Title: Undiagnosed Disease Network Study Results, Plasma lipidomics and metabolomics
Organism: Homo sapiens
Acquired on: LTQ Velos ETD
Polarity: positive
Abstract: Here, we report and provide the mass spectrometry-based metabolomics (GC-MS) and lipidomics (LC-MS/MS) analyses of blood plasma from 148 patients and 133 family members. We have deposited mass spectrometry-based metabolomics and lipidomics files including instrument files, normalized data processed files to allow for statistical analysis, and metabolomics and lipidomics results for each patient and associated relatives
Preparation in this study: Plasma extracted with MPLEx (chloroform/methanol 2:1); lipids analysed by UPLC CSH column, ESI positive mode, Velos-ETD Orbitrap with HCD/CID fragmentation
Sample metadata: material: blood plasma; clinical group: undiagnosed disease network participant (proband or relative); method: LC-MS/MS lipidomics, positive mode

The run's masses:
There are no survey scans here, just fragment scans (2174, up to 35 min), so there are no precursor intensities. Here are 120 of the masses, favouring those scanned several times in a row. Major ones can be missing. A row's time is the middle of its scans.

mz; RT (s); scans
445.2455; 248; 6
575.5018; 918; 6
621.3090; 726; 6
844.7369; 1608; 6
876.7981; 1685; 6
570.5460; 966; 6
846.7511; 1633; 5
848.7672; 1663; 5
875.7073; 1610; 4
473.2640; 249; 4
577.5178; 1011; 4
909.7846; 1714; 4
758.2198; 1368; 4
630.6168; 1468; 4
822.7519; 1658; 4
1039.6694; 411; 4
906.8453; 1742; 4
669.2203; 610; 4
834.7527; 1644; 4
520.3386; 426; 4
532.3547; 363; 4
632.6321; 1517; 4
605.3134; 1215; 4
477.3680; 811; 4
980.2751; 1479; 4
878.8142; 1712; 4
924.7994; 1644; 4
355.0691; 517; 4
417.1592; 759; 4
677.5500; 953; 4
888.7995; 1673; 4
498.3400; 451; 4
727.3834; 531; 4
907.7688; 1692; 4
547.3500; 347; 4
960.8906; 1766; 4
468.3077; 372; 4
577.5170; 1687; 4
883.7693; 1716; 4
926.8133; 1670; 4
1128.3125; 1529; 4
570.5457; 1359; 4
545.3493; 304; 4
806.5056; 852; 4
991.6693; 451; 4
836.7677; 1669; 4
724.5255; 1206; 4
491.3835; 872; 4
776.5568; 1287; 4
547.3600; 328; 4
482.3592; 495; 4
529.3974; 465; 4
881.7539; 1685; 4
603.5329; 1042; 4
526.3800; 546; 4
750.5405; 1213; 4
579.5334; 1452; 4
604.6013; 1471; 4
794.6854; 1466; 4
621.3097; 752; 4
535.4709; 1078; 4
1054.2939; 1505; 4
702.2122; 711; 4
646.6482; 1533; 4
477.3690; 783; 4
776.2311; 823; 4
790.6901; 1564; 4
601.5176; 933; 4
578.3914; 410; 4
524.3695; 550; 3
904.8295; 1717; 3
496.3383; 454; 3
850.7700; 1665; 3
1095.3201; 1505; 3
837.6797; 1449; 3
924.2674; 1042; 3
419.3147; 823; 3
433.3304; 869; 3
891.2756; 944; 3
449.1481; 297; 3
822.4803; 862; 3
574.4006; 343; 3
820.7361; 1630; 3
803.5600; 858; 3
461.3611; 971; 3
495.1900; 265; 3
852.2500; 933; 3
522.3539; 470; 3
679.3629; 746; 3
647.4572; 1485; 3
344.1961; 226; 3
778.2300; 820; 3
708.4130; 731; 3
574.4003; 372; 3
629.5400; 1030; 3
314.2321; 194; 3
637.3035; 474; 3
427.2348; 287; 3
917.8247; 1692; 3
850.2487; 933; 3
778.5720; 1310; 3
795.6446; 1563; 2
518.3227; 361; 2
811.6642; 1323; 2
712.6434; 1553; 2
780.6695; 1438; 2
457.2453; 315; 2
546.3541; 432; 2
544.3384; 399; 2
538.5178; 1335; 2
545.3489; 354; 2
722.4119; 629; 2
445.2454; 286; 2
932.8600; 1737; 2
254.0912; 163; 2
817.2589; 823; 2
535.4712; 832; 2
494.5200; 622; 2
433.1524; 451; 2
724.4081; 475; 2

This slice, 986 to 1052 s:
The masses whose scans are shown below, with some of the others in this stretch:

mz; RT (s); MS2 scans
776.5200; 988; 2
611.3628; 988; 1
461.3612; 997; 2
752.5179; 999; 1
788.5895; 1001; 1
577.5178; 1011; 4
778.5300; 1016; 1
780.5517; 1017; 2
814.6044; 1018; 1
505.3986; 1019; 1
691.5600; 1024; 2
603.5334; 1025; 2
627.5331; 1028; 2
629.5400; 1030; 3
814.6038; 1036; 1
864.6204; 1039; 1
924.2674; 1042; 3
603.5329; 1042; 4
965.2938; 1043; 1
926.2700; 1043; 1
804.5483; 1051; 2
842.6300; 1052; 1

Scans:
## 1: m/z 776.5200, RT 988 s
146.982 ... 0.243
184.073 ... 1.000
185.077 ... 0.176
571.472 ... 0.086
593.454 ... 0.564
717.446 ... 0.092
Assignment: The ion is C42H76NNaO8P+. Class: Glycerophospholipids.
Peak assignments: m/z 146.982 C2H5NaO4P+; m/z 571.472 C37H63O4+; m/z 717.446 C39H67NaO8P+ (C3H9N lost)

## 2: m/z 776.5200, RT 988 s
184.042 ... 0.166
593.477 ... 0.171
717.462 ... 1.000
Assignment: The ion is C42H76NNaO8P+. A better scan would help confirm this. Much of the strong signal is not assigned to this ion.

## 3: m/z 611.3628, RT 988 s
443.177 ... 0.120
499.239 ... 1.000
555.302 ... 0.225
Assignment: Best ion formula, uncertain: C40H52O3P+. Class: Benzene and substituted derivatives.
Peak assignments: m/z 443.177 C28H28O3P+; m/z 499.239 C32H36O3P+; m/z 555.302 C36H44O3P+ (C4H8 lost)
Ranked candidates for C40H51O3P [M+H]+: 0.10 CC(C)(C)c1ccc(OP(Oc2ccc(-c3ccccc3)cc2)Oc2ccc(C(C)(C)C)cc2C(C)(C)C)c(C(C)(C)C)c1 (in silico); 0.90 something else

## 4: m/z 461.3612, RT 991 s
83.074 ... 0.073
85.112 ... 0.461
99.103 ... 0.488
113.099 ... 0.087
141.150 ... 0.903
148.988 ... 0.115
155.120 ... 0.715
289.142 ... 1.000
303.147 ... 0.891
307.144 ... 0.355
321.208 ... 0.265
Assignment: The ion is C29H49O4+. A better scan would help confirm this. Much of the strong signal is not assigned to this ion.

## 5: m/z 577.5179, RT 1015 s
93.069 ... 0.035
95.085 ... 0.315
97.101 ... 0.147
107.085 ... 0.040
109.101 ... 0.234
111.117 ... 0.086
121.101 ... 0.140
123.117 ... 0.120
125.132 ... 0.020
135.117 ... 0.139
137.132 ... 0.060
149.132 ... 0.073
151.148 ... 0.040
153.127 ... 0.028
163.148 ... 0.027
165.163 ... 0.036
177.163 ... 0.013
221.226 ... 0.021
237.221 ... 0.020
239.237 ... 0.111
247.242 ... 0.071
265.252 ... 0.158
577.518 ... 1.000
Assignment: The ion is C37H69O4+. Class: Glycerolipids.
Peak assignments: m/z 93.069 C7H9+; m/z 95.085 C7H11+; m/z 97.101 C7H13+; m/z 107.085 C8H11+; m/z 109.101 C8H13+; m/z 111.117 C8H15+; m/z 121.101 C9H13+; m/z 123.117 C9H15+; m/z 125.132 C9H17+; m/z 135.117 C10H15+; m/z 137.132 C10H17+; m/z 149.132 C11H17+; m/z 151.148 C11H19+; m/z 153.127 C10H17O+; m/z 163.148 C12H19+; m/z 165.163 C12H21+; m/z 177.163 C13H21+; m/z 221.226 C16H29+; m/z 237.221 C16H29O+; m/z 239.237 C16H31O+; m/z 247.242 C18H31+; m/z 265.252 C18H33O+; m/z 577.518 C37H69O4+ (precursor)

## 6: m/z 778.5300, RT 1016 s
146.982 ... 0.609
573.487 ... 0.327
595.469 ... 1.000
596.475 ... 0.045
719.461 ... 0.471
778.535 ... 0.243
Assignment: Best ion formula, uncertain: C42H78NNaO8P+. Class: Glycerophospholipids.
Peak assignments: m/z 146.982 C2H5NaO4P+; m/z 573.487 C37H65O4+; m/z 719.461 C39H69NaO8P+ (C3H9N lost); m/z 778.535 C42H78NNaO8P+ (precursor)

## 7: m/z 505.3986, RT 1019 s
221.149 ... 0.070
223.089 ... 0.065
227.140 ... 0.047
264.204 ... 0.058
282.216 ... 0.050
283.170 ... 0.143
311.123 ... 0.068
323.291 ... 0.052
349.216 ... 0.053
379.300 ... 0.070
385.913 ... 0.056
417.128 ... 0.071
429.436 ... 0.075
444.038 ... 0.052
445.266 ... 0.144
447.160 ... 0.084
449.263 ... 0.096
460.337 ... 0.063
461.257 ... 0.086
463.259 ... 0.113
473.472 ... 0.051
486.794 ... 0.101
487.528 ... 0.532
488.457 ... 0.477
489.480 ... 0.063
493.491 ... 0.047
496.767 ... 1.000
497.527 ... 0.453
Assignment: Best ion formula, uncertain: C30H53N2O4+. A better scan would help confirm this. Much of the strong signal is not assigned to this ion.

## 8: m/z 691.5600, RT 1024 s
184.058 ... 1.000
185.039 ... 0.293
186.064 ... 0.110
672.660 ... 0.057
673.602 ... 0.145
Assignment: Reads as inorganic or metal-containing ion. A better scan would help confirm this.

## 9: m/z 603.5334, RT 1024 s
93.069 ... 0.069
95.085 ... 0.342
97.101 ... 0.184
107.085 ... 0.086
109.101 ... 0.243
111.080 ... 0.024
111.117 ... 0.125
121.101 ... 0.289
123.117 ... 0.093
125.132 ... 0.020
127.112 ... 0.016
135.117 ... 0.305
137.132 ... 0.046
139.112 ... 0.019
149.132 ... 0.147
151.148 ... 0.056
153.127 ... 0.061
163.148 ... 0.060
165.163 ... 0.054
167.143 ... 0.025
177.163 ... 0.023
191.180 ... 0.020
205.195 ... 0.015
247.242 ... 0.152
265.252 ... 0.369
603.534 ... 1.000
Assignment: Likely formula C39H72O5 ([M+H-H2O]+, ion C39H71O4+). Class: Glycerolipids.
Peak assignments: m/z 93.069 C7H9+; m/z 95.085 C7H11+; m/z 97.101 C7H13+; m/z 107.085 C8H11+; m/z 109.101 C8H13+; m/z 111.080 C7H11O+; m/z 111.117 C8H15+; m/z 121.101 C9H13+; m/z 123.117 C9H15+; m/z 125.132 C9H17+; m/z 127.112 C8H15O+; m/z 135.117 C10H15+; m/z 137.132 C10H17+; m/z 139.112 C9H15O+; m/z 149.132 C11H17+; m/z 151.148 C11H19+; m/z 153.127 C10H17O+; m/z 163.148 C12H19+; m/z 165.163 C12H21+; m/z 167.143 C11H19O+; m/z 177.163 C13H21+; m/z 191.180 C14H23+; m/z 205.195 C15H25+; m/z 247.242 C18H31+; m/z 265.252 C18H33O+; m/z 603.534 C39H71O4+ (precursor)

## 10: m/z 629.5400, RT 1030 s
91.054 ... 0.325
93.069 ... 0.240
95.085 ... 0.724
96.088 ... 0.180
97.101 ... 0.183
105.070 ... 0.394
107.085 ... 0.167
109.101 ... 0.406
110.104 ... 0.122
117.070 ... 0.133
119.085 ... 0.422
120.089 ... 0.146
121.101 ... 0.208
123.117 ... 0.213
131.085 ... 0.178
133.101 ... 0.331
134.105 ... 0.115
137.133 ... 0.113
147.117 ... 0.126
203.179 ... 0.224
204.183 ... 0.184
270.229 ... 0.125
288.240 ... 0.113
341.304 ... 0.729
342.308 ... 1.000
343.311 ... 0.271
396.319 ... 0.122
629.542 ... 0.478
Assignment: Best ion formula, uncertain: C41H71O4+. The selected precursor is its M+2 isotope peak.

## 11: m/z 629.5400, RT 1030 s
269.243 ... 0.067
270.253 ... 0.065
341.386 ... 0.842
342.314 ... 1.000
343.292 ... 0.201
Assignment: Best ion formula, uncertain: C41H71O4+. The selected precursor is its M+2 isotope peak.

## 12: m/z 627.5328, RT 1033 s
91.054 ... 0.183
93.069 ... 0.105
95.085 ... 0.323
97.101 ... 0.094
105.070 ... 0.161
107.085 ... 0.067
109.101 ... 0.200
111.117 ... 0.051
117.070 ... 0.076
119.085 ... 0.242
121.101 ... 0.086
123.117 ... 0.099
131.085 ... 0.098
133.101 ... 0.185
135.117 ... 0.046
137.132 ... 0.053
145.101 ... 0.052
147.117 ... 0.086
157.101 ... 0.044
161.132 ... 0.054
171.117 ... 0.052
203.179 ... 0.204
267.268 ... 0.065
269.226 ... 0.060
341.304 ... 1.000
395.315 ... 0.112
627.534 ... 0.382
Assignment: Best ion formula, uncertain: C41H71O4+.
Peak assignments: m/z 91.054 C7H7+; m/z 93.069 C7H9+; m/z 95.085 C7H11+; m/z 97.101 C7H13+; m/z 105.070 C8H9+; m/z 107.085 C8H11+; m/z 109.101 C8H13+; m/z 111.117 C8H15+; m/z 117.070 C9H9+; m/z 119.085 C9H11+; m/z 121.101 C9H13+; m/z 123.117 C9H15+; m/z 131.085 C10H11+; m/z 133.101 C10H13+; m/z 135.117 C10H15+; m/z 137.132 C10H17+; m/z 145.101 C11H13+; m/z 147.117 C11H15+; m/z 157.101 C12H13+; m/z 161.132 C12H17+; m/z 171.117 C13H15+; m/z 203.179 C15H23+; m/z 267.268 C18H35O+; m/z 269.226 C20H29+; m/z 341.304 C21H41O3+; m/z 395.315 C24H43O4+; m/z 627.534 C41H71O4+ (precursor)

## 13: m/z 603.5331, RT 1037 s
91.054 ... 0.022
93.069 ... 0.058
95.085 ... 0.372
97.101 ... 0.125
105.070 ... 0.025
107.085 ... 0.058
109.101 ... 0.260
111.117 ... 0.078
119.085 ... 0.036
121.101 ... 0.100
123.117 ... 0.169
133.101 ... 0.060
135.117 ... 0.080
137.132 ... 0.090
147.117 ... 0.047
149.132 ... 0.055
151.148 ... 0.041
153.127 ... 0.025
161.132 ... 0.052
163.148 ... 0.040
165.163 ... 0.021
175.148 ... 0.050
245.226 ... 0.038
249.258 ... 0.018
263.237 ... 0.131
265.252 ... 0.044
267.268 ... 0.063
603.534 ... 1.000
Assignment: Likely formula C39H72O5 ([M+H-H2O]+, ion C39H71O4+). Class: Glycerolipids.
Peak assignments: m/z 91.054 C7H7+; m/z 93.069 C7H9+; m/z 95.085 C7H11+; m/z 97.101 C7H13+; m/z 105.070 C8H9+; m/z 107.085 C8H11+; m/z 109.101 C8H13+; m/z 111.117 C8H15+; m/z 119.085 C9H11+; m/z 121.101 C9H13+; m/z 123.117 C9H15+; m/z 133.101 C10H13+; m/z 135.117 C10H15+; m/z 137.132 C10H17+; m/z 147.117 C11H15+; m/z 149.132 C11H17+; m/z 151.148 C11H19+; m/z 153.127 C10H17O+; m/z 161.132 C12H17+; m/z 163.148 C12H19+; m/z 165.163 C12H21+; m/z 175.148 C13H19+; m/z 245.226 C18H29+; m/z 249.258 C18H33+; m/z 263.237 C18H31O+; m/z 265.252 C18H33O+; m/z 267.268 C18H35O+; m/z 603.534 C39H71O4+ (precursor)

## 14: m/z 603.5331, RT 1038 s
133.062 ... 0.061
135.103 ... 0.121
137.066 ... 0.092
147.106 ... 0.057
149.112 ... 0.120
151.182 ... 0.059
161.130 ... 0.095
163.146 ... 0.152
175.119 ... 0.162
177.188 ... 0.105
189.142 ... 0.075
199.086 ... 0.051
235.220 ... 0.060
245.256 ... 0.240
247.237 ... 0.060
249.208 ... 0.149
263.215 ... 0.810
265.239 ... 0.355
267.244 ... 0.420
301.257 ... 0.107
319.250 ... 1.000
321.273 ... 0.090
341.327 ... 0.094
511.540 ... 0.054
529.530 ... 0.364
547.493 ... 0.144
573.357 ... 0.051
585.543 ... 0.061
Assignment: Best ion formula, uncertain: C39H71O4+. A better scan would help confirm this.

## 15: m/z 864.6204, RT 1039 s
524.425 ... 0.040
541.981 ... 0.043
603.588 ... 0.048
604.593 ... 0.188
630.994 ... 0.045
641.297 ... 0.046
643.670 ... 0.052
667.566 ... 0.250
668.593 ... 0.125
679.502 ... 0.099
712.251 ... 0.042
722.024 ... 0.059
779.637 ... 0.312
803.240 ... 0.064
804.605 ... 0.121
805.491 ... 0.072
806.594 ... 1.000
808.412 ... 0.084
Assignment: Tentatively the lipid SHexCer 40:0;O3 (C46H91NO12S, [M+H-H2O]+).
Peak assignments: m/z 603.588 C41H79S+; m/z 604.593 C44H76+•

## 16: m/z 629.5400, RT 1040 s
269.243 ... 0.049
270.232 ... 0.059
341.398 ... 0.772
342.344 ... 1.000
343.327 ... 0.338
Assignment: Best ion formula, uncertain: C41H71O4+. The selected precursor is its M+2 isotope peak.

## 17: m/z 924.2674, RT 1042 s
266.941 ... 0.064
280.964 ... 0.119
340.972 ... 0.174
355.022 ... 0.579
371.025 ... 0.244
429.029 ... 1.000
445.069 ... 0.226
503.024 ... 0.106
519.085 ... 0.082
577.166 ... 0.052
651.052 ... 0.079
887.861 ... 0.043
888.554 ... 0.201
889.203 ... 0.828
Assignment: Reads as siloxane background ion. A better scan would help confirm this.

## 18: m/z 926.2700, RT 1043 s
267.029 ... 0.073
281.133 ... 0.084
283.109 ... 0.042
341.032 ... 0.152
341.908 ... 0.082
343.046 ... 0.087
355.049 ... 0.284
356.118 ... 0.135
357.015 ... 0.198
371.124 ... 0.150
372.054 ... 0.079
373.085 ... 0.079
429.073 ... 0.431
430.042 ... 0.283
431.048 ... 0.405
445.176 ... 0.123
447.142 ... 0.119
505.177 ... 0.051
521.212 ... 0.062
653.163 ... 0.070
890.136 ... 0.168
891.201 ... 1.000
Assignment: Reads as siloxane background ion. A better scan would help confirm this.

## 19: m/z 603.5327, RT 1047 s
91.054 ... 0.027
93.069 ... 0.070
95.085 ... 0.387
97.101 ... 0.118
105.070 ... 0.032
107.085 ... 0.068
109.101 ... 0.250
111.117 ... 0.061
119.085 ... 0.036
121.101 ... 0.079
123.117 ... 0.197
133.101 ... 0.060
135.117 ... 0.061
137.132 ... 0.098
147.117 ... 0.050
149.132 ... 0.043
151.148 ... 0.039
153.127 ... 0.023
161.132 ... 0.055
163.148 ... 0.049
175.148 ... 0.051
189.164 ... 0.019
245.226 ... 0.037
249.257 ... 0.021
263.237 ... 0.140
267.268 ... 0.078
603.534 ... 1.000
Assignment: Likely formula C39H72O5 ([M+H-H2O]+, ion C39H71O4+). Class: Glycerolipids.
Peak assignments: m/z 91.054 C7H7+; m/z 93.069 C7H9+; m/z 95.085 C7H11+; m/z 97.101 C7H13+; m/z 105.070 C8H9+; m/z 107.085 C8H11+; m/z 109.101 C8H13+; m/z 111.117 C8H15+; m/z 119.085 C9H11+; m/z 121.101 C9H13+; m/z 123.117 C9H15+; m/z 133.101 C10H13+; m/z 135.117 C10H15+; m/z 137.132 C10H17+; m/z 147.117 C11H15+; m/z 149.132 C11H17+; m/z 151.148 C11H19+; m/z 153.127 C10H17O+; m/z 161.132 C12H17+; m/z 163.148 C12H19+; m/z 175.148 C13H19+; m/z 189.164 C14H21+; m/z 245.226 C18H29+; m/z 249.257 C18H33+; m/z 263.237 C18H31O+; m/z 267.268 C18H35O+; m/z 603.534 C39H71O4+ (precursor)

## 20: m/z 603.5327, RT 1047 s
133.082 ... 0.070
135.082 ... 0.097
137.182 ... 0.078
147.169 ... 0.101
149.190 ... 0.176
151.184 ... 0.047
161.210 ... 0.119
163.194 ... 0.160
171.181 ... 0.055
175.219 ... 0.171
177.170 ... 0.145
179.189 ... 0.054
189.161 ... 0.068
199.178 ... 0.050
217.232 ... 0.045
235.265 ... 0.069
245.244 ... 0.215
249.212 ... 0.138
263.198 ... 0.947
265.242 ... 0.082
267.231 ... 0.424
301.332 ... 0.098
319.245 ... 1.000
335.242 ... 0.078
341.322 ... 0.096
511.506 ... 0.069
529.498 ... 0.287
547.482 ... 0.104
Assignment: Best ion formula, uncertain: C39H71O4+.

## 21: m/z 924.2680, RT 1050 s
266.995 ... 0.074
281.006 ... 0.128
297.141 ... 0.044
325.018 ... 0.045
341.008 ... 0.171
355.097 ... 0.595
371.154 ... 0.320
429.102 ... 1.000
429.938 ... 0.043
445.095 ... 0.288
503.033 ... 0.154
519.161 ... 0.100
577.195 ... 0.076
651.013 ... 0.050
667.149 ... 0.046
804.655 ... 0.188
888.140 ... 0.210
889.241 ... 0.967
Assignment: Reads as siloxane background ion. A better scan would help confirm this.

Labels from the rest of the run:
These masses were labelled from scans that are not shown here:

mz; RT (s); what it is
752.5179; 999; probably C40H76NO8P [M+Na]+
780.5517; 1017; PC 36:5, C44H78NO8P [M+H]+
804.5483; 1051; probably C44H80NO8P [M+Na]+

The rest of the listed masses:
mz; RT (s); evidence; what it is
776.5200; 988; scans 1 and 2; C42H76NNaO8P+
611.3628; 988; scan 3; tentatively C40H52O3P+
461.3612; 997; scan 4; probably C29H49O4+ (the spectrum may be mixed)
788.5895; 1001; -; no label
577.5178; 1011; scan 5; C37H69O4+
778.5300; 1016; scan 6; tentatively C42H78NNaO8P+
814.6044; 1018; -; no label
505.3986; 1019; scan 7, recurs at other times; tentatively C30H53N2O4+ (the spectrum may be mixed) (perhaps background, or a peak's tail)
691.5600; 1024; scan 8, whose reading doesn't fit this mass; no label
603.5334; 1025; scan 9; probably C39H72O5 [M+H-H2O]+
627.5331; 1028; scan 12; tentatively C41H71O4+
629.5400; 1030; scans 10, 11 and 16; perhaps an isotope peak of C41H71O4+
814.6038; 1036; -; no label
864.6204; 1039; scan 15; tentatively SHexCer 40:0;O3, C46H91NO12S [M+H-H2O]+
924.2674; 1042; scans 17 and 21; probably a siloxane background ion
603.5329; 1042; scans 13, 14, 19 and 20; probably C39H72O5 [M+H-H2O]+
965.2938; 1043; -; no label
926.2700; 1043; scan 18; probably a siloxane background ion
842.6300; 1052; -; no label